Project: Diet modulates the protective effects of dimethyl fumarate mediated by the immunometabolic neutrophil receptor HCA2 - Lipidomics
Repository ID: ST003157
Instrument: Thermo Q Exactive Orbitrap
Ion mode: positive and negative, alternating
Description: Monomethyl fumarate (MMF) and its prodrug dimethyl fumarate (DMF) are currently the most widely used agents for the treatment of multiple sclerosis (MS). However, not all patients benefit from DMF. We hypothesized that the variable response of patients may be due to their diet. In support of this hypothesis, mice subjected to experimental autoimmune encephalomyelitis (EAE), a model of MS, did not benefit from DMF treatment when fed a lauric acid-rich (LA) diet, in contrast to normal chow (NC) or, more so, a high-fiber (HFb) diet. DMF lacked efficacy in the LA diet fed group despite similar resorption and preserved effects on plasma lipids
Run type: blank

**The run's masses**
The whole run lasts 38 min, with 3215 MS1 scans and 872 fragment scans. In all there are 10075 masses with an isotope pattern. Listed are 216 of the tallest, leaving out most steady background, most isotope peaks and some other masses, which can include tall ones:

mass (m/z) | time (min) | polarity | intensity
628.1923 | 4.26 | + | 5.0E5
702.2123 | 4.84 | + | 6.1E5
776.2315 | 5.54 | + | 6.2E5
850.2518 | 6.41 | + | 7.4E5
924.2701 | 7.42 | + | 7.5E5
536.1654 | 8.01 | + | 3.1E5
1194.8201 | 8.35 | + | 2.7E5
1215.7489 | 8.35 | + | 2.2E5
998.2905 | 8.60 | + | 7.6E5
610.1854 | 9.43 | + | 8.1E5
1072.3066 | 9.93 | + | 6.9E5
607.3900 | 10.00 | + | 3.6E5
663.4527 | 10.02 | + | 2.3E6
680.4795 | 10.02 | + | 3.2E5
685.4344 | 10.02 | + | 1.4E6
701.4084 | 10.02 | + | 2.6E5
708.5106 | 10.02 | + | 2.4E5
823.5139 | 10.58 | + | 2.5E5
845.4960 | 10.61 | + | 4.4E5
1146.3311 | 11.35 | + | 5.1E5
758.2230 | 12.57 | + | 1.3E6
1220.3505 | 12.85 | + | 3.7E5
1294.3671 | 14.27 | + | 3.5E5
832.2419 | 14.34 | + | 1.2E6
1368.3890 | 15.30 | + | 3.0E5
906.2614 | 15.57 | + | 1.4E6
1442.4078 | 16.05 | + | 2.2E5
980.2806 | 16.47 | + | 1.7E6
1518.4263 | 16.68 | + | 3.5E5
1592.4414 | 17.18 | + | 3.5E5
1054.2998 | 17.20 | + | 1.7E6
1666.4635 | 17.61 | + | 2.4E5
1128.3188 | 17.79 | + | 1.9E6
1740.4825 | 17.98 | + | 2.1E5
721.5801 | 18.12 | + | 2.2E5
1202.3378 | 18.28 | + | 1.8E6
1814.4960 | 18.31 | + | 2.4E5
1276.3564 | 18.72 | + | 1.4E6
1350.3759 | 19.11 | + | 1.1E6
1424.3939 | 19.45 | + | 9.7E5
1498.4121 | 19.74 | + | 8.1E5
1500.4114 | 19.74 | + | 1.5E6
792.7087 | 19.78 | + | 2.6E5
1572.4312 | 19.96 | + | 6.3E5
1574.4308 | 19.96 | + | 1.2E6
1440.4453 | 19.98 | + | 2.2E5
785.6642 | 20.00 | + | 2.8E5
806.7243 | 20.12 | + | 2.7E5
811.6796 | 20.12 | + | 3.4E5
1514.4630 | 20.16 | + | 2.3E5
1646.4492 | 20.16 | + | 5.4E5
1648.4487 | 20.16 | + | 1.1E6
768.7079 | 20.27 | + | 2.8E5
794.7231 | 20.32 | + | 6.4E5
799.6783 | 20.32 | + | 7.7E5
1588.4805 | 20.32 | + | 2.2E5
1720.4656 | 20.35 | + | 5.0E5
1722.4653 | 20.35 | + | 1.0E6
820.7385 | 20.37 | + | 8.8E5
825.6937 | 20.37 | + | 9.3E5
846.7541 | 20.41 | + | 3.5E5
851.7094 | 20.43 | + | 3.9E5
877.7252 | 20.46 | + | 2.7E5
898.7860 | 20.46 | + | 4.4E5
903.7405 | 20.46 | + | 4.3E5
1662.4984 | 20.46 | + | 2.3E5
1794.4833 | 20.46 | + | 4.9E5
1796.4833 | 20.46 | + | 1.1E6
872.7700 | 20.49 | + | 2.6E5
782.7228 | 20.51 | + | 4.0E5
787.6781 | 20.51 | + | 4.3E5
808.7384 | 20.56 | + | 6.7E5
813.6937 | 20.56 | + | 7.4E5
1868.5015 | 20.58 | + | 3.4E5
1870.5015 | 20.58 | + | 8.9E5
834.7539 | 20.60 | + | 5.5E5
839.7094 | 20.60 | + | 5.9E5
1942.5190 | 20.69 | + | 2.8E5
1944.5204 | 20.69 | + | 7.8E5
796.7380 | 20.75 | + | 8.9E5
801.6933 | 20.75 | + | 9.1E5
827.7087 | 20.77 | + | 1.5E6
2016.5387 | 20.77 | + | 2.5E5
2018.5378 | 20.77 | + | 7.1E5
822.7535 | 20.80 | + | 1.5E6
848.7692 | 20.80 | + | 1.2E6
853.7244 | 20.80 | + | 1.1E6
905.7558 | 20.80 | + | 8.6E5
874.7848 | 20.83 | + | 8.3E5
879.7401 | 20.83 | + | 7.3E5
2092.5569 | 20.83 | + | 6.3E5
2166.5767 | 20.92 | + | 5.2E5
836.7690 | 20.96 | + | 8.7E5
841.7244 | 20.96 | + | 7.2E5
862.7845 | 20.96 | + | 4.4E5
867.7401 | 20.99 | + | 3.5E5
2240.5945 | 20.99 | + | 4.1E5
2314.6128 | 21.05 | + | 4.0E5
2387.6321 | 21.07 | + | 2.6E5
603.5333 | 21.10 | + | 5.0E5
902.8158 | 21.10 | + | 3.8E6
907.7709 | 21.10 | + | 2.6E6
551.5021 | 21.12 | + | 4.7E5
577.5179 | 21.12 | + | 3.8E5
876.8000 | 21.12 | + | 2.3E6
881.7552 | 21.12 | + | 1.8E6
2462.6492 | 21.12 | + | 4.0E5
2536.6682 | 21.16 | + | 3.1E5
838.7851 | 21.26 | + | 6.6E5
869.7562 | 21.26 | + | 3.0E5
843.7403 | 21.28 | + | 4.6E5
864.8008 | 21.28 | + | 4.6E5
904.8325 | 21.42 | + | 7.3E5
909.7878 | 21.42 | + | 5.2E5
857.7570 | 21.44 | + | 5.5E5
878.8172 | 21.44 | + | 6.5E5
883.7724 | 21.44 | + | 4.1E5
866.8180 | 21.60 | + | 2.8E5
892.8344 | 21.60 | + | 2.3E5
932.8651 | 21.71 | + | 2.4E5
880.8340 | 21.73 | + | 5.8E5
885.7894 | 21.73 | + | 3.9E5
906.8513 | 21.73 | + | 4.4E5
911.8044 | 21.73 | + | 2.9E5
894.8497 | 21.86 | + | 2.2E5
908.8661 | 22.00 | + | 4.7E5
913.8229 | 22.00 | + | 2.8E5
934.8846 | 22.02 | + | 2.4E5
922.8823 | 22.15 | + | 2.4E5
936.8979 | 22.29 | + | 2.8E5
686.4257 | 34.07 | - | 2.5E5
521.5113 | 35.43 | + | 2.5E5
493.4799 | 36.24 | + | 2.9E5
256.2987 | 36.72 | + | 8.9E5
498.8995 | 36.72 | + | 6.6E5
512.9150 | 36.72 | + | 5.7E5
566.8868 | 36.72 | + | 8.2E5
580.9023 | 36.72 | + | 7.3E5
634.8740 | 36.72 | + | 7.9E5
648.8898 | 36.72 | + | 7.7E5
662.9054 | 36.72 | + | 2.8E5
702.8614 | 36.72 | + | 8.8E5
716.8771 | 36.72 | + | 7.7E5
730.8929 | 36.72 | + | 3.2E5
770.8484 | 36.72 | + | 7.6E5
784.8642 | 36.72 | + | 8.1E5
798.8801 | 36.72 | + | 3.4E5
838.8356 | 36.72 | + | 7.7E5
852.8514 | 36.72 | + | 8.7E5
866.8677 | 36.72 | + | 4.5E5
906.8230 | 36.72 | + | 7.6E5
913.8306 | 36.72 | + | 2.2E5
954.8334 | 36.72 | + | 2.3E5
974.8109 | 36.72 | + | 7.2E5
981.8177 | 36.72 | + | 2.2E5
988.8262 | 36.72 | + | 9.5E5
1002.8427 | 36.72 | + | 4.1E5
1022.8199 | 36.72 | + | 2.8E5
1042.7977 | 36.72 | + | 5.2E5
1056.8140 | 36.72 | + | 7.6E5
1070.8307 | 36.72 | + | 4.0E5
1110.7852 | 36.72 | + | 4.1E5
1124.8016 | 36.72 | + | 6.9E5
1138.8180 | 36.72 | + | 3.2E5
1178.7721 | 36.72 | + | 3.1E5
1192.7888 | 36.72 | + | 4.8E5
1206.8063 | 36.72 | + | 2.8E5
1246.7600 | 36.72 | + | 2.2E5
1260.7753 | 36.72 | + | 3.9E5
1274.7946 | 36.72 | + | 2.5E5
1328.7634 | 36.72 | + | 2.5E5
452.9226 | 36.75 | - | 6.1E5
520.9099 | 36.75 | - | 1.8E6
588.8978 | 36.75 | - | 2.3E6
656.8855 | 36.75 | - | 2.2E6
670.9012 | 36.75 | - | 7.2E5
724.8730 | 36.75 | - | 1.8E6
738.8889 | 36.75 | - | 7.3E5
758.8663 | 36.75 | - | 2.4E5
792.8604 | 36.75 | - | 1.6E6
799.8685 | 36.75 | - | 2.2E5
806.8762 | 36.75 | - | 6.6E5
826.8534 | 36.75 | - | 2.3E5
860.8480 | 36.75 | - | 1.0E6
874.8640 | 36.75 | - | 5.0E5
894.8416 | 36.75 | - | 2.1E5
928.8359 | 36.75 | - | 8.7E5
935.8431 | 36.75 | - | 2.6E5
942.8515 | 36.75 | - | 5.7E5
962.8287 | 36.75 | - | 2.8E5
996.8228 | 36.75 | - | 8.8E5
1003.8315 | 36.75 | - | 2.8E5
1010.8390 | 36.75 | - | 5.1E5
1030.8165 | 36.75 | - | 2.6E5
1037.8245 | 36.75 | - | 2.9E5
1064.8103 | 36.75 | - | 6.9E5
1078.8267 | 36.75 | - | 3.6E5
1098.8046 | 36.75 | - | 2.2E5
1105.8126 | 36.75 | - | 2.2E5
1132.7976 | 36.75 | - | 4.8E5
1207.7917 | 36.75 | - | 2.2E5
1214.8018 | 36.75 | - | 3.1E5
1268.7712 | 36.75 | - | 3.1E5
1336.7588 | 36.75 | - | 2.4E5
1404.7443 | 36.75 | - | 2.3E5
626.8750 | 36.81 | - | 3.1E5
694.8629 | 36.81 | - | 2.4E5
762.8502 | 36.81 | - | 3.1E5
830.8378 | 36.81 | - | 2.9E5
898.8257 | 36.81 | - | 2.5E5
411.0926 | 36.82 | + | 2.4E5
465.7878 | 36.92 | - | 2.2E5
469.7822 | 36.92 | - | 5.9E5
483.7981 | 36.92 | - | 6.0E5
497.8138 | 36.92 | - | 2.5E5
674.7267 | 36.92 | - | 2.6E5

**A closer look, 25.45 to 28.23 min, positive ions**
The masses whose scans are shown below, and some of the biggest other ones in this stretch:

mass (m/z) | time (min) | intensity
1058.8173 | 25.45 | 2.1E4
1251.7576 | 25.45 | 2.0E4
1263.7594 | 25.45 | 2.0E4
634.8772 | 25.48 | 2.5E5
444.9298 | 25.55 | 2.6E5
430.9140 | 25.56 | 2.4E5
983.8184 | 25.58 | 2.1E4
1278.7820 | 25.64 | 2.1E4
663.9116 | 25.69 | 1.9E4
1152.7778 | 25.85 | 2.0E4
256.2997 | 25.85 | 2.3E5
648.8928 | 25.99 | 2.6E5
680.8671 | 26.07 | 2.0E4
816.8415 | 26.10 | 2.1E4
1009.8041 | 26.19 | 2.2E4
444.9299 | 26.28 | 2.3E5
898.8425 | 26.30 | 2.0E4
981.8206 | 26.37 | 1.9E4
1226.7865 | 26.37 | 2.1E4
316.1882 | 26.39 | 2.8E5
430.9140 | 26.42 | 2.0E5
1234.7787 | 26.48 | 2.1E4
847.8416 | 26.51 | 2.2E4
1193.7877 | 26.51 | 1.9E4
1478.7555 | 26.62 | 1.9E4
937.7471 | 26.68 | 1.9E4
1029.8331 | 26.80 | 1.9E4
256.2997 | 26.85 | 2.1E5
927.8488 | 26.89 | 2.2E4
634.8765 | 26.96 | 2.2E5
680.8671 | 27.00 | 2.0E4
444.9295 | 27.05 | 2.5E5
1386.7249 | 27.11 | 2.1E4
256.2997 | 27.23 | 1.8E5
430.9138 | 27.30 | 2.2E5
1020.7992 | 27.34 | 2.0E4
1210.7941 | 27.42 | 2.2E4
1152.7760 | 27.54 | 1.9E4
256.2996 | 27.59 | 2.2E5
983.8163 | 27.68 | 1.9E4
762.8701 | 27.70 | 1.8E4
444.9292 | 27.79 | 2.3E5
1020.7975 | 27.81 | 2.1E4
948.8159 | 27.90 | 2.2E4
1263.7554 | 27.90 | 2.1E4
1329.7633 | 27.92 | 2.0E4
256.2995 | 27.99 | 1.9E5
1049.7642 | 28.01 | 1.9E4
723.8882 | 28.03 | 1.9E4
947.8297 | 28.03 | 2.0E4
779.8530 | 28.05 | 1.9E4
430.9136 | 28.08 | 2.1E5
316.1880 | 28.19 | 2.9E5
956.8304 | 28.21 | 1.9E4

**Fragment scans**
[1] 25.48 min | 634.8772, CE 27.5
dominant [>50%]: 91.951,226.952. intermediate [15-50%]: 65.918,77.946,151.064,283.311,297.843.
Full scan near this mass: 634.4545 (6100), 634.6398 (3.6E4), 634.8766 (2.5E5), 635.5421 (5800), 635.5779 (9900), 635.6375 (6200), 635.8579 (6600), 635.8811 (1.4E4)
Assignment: Reads as salt cluster ion.

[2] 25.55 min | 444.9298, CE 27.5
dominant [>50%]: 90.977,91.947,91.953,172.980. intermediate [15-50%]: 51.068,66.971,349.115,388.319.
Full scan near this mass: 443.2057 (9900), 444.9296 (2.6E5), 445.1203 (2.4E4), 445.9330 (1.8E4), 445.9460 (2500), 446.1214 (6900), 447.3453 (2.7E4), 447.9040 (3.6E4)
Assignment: Reads as inorganic or metal-containing ion.

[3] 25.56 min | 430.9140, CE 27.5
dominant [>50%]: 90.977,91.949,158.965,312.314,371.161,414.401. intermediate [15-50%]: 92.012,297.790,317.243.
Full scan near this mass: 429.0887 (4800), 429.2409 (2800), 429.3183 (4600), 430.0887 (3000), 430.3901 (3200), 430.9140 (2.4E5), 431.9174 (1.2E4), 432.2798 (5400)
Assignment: Reads as salt cluster ion. A better scan would help confirm this.

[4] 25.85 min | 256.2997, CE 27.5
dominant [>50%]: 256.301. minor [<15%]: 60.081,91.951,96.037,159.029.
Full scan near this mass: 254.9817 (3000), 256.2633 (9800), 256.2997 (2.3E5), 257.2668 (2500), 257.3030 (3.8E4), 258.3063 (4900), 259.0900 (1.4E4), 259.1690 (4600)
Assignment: Ion formula C17H38N+; adduct and structure open.

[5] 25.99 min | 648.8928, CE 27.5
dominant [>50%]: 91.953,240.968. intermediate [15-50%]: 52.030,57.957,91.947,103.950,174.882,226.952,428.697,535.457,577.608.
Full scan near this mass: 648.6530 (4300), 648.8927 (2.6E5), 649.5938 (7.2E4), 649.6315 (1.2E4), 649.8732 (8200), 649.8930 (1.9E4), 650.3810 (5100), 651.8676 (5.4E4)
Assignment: Reads as inorganic or metal-containing ion.

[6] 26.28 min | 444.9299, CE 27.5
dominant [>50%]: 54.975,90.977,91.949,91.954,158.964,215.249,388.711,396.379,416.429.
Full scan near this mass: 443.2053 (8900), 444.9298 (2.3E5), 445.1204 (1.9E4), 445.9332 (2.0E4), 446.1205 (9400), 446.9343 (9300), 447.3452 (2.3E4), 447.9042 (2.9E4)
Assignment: Reads as inorganic or metal-containing ion.

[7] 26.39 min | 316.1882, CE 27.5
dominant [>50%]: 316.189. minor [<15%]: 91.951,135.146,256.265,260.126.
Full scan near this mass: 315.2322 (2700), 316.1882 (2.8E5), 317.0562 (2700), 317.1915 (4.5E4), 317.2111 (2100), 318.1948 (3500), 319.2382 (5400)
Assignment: Tentative composition C17H27NNaO3+. A better scan would help confirm this.

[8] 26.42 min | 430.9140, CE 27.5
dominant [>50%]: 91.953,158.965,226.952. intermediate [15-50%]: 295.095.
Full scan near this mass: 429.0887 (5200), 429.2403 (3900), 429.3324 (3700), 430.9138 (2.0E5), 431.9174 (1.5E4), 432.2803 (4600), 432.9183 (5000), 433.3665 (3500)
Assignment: Reads as salt cluster ion.

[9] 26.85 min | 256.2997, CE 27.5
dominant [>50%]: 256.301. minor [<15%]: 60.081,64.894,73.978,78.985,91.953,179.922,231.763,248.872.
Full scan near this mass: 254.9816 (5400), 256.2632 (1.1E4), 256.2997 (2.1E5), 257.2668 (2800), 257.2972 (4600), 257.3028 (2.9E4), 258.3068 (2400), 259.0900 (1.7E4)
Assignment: Ion formula C17H38N+; adduct and structure open.

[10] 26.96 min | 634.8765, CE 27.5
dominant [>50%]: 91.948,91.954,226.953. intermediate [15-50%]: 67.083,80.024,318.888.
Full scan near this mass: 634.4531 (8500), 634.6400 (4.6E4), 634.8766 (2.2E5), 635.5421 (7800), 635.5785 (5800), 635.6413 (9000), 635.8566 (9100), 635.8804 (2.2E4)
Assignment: Reads as salt cluster ion.

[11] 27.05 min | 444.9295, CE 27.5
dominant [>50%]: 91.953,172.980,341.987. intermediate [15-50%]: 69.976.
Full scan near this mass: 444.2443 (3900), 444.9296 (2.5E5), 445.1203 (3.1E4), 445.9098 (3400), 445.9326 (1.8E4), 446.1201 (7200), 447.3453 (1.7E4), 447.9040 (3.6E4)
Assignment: Reads as inorganic or metal-containing ion.

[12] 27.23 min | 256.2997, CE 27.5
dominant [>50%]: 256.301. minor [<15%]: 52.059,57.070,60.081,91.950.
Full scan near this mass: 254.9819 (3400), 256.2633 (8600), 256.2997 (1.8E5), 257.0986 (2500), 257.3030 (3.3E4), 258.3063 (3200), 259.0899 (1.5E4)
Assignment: Fragments: 60.081 C3H10N+, 57.070 C4H9+. Ion formula C17H38N+; adduct and structure open.
Candidates for C17H38N [M]+, with the chance of each: 42% Trimethyltetradecylammonium, CCCCCCCCCCCCCC[N+](C)(C)C | 58% not listed

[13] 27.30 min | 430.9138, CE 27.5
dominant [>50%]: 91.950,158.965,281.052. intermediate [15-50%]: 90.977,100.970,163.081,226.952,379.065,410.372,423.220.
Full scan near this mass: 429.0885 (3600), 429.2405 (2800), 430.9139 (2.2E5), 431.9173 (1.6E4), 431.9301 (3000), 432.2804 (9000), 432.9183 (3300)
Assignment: Reads as salt cluster ion. A better scan would help confirm this.

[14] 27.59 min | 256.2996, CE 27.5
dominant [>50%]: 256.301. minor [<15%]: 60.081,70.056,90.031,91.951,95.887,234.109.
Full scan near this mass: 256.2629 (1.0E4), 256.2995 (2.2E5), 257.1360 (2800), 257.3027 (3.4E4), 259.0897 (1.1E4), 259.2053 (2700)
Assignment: Ion formula C17H38N+; adduct and structure open.

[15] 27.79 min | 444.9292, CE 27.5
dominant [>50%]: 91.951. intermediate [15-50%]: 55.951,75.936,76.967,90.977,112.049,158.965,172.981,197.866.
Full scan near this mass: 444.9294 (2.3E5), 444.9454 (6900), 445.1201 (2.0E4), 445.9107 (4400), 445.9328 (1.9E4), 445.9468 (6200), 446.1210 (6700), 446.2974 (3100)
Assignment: Reads as inorganic or metal-containing ion.

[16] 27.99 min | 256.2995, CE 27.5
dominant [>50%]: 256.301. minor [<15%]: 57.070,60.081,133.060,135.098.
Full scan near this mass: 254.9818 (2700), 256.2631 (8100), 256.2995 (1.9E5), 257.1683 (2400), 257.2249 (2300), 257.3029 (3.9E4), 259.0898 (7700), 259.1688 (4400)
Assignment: Fragments: 60.081 C3H10N+, 57.070 C4H9+. Ion formula C17H38N+; adduct and structure open.

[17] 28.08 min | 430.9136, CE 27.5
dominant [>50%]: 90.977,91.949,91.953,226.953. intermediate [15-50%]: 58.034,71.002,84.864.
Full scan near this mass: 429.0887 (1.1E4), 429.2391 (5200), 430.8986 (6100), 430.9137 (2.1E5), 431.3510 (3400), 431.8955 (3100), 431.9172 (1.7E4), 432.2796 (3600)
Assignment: Reads as salt cluster ion. A better scan would help confirm this.

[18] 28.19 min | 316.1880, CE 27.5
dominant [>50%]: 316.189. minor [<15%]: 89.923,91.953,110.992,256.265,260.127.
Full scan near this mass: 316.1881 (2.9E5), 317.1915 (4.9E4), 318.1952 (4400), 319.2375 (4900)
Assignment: Tentative composition C17H27NNaO3+. A better scan would help confirm this.

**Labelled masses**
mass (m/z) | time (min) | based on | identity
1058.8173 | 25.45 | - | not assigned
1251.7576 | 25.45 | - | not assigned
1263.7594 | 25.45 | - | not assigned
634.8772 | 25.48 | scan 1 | probably a salt cluster ion
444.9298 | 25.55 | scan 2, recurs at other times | probably an inorganic or metal-containing ion (perhaps background, or a peak's tail)
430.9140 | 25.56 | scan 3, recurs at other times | probably a salt cluster ion (perhaps background, or a peak's tail)
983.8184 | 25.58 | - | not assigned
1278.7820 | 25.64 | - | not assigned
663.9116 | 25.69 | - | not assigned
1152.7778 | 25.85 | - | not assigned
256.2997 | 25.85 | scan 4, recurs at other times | probably C17H38N+ (perhaps background, or a peak's tail)
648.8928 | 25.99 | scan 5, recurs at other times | probably an inorganic or metal-containing ion (perhaps background, or a peak's tail)
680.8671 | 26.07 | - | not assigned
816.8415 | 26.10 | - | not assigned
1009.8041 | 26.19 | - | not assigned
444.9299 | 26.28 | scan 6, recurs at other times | probably an inorganic or metal-containing ion (perhaps background, or a peak's tail)
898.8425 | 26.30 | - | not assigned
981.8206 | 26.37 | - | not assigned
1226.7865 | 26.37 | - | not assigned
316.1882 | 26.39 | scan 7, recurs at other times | tentatively C17H27NNaO3+ (perhaps background, or a peak's tail)
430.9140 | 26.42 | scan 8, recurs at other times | probably a salt cluster ion (perhaps background, or a peak's tail)
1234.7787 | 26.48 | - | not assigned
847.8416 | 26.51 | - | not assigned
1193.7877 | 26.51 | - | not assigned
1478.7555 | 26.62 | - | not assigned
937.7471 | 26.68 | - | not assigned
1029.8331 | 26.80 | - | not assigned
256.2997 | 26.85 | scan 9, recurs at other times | probably C17H38N+ (perhaps background, or a peak's tail)
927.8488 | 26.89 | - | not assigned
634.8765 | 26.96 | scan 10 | probably a salt cluster ion
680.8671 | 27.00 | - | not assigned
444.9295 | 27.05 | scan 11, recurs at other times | probably an inorganic or metal-containing ion (perhaps background, or a peak's tail)
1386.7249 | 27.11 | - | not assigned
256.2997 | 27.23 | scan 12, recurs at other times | C17H38N+ (perhaps background, or a peak's tail)
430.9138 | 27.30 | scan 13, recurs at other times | probably a salt cluster ion (perhaps background, or a peak's tail)
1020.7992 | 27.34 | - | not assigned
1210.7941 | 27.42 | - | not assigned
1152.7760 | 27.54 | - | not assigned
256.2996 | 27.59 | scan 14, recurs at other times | probably C17H38N+ (perhaps background, or a peak's tail)
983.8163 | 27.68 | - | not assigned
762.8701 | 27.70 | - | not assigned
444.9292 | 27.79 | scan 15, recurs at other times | probably an inorganic or metal-containing ion (perhaps background, or a peak's tail)
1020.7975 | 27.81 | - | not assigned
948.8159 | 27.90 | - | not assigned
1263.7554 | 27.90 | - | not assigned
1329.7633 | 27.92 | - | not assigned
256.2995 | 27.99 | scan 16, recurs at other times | C17H38N+ (perhaps background, or a peak's tail)
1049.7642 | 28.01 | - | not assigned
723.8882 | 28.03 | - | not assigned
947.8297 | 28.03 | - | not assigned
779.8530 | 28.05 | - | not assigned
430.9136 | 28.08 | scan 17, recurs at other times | probably a salt cluster ion (perhaps background, or a peak's tail)
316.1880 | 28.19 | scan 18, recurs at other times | tentatively C17H27NNaO3+ (perhaps background, or a peak's tail)
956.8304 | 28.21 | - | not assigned